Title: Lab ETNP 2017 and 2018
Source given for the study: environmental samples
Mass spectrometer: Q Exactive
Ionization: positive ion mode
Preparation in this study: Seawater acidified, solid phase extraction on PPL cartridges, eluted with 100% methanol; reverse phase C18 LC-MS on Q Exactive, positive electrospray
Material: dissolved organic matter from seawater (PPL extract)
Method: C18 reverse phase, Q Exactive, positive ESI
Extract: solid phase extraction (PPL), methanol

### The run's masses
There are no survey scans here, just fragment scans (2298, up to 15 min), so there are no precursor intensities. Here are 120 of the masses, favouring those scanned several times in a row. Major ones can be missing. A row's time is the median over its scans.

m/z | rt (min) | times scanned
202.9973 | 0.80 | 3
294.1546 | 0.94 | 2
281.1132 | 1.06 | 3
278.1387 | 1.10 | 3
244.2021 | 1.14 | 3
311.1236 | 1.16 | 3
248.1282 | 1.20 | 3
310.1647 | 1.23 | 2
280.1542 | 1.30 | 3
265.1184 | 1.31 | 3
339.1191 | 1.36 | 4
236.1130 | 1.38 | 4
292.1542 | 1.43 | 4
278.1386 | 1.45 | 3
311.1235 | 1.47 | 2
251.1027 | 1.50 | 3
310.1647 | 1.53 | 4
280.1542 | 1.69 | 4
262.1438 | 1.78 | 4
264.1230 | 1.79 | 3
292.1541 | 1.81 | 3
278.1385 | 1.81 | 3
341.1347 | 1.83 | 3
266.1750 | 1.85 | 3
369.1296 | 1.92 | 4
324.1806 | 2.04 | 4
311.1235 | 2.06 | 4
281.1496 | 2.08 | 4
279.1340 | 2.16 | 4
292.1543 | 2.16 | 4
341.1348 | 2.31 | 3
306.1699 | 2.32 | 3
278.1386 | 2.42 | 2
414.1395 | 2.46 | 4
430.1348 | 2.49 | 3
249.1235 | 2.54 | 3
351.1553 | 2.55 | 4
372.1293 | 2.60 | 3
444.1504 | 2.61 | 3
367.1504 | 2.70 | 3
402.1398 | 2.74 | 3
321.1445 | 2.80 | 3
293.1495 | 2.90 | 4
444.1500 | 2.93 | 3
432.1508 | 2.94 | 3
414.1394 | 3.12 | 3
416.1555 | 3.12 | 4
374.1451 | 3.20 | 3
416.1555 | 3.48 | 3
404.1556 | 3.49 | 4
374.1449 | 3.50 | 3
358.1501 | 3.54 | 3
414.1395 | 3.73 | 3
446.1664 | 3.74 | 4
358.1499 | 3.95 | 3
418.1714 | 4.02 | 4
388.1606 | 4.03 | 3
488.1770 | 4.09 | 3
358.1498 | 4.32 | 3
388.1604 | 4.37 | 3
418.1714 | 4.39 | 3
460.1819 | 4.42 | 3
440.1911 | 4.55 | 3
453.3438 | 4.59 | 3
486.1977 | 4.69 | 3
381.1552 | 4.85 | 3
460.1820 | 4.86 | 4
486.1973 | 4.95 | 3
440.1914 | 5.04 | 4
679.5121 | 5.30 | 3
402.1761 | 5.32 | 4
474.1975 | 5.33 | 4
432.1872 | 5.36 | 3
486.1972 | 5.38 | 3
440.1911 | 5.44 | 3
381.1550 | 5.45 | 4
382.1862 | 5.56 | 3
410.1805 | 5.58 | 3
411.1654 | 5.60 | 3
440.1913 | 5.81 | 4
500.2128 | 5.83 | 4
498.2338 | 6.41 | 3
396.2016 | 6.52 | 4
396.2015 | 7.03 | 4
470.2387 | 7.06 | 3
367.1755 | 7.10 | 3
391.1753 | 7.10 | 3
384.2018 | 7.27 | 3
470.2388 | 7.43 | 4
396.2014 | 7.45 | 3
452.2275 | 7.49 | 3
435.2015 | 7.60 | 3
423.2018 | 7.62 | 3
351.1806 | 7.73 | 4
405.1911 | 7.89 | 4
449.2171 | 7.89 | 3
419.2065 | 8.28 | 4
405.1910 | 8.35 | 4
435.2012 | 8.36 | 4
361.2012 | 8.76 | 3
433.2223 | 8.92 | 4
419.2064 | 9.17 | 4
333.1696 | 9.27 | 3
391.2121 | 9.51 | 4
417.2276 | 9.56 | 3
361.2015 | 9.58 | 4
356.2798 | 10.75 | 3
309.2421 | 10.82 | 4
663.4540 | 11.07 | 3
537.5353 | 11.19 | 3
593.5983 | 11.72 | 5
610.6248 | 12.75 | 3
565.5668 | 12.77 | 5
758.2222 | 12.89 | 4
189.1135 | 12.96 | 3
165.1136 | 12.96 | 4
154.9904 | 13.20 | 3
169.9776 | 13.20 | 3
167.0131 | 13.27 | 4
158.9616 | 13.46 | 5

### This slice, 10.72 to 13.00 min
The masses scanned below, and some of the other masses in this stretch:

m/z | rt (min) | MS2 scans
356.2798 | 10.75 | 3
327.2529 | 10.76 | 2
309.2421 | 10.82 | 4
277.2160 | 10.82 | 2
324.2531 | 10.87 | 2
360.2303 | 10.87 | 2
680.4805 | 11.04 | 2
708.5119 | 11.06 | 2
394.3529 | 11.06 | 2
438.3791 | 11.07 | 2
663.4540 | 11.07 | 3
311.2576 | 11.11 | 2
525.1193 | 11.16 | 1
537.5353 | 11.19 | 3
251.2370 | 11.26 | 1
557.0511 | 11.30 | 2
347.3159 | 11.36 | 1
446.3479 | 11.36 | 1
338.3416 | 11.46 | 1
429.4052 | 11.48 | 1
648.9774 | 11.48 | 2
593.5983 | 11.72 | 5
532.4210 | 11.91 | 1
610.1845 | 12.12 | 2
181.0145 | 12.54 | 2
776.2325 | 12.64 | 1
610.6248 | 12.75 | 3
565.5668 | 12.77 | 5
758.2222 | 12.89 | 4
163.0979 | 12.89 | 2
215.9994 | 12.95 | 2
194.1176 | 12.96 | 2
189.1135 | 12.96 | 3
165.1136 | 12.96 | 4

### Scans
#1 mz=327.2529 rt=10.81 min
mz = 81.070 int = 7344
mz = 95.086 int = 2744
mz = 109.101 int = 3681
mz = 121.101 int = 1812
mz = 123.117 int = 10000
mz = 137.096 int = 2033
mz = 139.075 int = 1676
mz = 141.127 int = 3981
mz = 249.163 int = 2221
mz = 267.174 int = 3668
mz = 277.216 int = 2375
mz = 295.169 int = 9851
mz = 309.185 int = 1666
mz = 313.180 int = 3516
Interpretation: Ion C19H35O4+, likely [M+H]+ of C19H34O4; structure open.

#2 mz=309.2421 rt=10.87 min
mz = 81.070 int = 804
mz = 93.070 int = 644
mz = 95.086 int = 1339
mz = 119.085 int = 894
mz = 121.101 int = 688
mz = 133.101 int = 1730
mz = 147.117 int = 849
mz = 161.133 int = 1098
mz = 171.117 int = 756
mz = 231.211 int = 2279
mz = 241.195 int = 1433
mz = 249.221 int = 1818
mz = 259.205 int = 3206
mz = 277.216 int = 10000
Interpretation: Appears at about the same time as scan 1, and together they fit one molecule, C19H34O4, as [M+H]+ there and [M+H-H2O]+ here. That would make the ion C19H33O3+.

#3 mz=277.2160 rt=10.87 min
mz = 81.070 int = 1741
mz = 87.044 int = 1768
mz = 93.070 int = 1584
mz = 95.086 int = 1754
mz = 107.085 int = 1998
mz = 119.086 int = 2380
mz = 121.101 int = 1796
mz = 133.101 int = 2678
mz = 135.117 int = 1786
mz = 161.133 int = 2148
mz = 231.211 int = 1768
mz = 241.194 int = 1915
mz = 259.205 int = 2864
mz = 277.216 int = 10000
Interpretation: Ion formula C18H29O2+; adduct and structure open.

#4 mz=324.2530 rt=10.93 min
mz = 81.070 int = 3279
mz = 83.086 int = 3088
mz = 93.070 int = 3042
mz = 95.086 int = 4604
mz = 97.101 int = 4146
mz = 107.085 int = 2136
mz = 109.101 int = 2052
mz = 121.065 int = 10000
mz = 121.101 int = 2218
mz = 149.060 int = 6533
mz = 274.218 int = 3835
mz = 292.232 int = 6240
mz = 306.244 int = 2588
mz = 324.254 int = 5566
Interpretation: Ion formula C19H34NO3+; adduct and structure open.

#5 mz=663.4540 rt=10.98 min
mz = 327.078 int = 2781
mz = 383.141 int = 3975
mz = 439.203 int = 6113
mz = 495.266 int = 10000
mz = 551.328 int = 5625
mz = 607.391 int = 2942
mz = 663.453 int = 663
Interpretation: [M+H]+, C42H63O4P, CC(C)(C)c1ccc(OP(=O)(Oc2ccc(C(C)(C)C)cc2C(C)(C)C)Oc2ccc(C(C)(C)C)cc2C(C)(C)C)c(C(C)(C)C)c1, Tris(2,4-di-tert-butylphenyl)phosphate [level 2]

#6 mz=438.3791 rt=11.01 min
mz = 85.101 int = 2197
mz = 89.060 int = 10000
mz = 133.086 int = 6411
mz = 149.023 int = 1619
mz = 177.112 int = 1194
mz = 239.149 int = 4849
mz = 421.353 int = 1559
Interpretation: Ion C23H52NO6+, likely [M+NH4]+ of C23H48O6; structure open.

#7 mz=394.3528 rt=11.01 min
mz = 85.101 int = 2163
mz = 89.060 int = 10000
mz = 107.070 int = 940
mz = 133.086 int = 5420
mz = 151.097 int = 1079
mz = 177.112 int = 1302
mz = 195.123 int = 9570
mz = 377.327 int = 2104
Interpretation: Ion C21H48NO5+, likely [M+NH4]+ of C21H44O5; structure open.
Ranked candidates for C21H44O5 [M+NH4]+: 2-[2-[2-(2-tridecoxyethoxy)ethoxy]ethoxy]ethanol, CCCCCCCCCCCCCOCCOCCOCCOCCO, p=13% | 2-[2-[2-(2-tridecan-7-yloxyethoxy)ethoxy]ethoxy]ethanol, CCCCCCC(CCCCCC)OCCOCCOCCOCCO, p=6% | CCCCCCCCCCCC(C)OCCOCCOCCOCCO (in silico), p=4% | other, p=77%

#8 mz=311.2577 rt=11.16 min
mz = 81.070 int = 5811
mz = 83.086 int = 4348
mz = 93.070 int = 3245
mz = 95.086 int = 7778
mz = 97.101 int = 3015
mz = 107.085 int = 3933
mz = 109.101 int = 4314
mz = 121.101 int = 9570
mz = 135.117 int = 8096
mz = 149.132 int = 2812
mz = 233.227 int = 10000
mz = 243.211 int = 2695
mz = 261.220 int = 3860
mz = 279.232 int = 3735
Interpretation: Ion formula C19H35O3+; adduct and structure open.

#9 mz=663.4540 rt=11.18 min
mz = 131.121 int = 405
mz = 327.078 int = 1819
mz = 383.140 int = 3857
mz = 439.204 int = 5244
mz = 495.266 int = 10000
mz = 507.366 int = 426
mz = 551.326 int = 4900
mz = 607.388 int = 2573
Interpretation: [M+H]+ of Tris(2,4-di-tert-butylphenyl)phosphate (C42H63O4P); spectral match. CC(C)(C)c1ccc(OP(=O)(Oc2ccc(C(C)(C)C)cc2C(C)(C)C)Oc2ccc(C(C)(C)C)cc2C(C)(C)C)c(C(C)(C)C)c1

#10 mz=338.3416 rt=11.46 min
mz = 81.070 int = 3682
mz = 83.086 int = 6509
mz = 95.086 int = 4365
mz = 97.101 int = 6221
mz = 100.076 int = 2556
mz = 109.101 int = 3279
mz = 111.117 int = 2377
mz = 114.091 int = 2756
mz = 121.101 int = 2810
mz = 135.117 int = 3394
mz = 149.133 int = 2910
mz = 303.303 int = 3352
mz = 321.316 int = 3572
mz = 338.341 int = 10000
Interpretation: Ion formula C22H44NO+; adduct and structure open. Likely class: Fatty Acyls.

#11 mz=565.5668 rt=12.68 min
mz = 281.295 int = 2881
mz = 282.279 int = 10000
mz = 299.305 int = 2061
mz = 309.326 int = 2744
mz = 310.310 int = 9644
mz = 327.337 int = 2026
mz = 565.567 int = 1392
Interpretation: Ion formula C36H73N2O2+; adduct and structure open.

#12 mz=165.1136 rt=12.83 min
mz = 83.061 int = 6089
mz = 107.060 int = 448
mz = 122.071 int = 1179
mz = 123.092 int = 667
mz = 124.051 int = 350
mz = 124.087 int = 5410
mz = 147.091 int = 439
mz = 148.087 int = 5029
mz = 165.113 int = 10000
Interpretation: Ion formula C8H13N4+; adduct and structure open.

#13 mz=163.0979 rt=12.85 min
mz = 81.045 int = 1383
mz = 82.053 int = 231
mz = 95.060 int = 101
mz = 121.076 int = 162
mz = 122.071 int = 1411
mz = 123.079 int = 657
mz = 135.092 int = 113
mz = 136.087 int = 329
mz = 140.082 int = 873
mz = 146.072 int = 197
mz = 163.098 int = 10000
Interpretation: Ion formula C8H11N4+; adduct and structure open.

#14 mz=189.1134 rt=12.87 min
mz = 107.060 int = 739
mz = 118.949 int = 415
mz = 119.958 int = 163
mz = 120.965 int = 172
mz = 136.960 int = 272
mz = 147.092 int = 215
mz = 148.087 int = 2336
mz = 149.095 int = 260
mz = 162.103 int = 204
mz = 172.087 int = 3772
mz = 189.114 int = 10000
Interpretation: Ion formula C10H13N4+; adduct and structure open.

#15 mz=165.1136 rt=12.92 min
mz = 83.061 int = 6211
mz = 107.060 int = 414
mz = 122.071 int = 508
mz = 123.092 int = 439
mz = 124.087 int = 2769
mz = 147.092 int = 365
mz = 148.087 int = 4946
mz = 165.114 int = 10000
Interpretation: Ion formula C8H13N4+; adduct and structure open.

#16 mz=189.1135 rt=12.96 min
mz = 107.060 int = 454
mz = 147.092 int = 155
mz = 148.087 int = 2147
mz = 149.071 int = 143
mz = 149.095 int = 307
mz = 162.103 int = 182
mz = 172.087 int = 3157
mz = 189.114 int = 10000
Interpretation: Ion formula C10H13N4+; adduct and structure open.

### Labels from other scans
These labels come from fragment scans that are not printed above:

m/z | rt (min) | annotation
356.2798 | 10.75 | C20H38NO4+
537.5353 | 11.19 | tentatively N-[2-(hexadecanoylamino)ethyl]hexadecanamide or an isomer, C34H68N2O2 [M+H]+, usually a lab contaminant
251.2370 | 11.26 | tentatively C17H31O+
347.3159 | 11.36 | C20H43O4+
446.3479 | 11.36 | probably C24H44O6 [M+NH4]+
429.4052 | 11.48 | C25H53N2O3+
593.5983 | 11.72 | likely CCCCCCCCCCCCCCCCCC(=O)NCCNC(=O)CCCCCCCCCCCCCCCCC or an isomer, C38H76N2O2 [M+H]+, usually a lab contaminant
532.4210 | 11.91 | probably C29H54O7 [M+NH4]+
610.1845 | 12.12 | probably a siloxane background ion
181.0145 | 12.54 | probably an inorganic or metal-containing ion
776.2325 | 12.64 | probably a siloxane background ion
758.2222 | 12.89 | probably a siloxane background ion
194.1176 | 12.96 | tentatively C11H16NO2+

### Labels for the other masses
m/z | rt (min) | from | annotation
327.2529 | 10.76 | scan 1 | probably C19H34O4 [M+H]+
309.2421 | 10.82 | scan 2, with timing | probably [M+H-H2O]+ of the molecule that gives 327.2529 (C19H34O4)
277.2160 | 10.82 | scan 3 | C18H29O2+
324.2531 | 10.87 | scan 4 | C19H34NO3+
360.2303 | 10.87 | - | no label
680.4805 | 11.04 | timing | probably [M+NH4]+ of the molecule that gives 663.4540 (putatively Tris(2,4-di-tert-butylphenyl)phosphate), usually a lab contaminant
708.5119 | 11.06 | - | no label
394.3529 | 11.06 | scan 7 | probably C21H44O5 [M+NH4]+
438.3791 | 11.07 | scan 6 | probably C23H48O6 [M+NH4]+
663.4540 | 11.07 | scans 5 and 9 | putatively Tris(2,4-di-tert-butylphenyl)phosphate, C42H63O4P [M+H]+, usually a lab contaminant
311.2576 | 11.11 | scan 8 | C19H35O3+
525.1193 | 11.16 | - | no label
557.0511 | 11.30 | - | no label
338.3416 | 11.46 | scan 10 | C22H44NO+
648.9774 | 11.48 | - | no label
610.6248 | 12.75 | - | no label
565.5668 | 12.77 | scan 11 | C36H73N2O2+
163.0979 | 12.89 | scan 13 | C8H11N4+
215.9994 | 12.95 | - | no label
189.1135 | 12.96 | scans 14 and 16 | C10H13N4+
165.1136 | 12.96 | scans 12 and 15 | C8H13N4+

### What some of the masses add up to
- At 10.76 min, 2 masses probably come from one molecule, C19H34O4: 327.2529 [M+H]+ and 309.2421 [M+H-H2O]+.
- At 11.07 min, 2 masses probably come from one molecule, putatively Tris(2,4-di-tert-butylphenyl)phosphate (C42H63O4P), usually a lab contaminant: 663.4540 [M+H]+ and 680.4805 [M+NH4]+.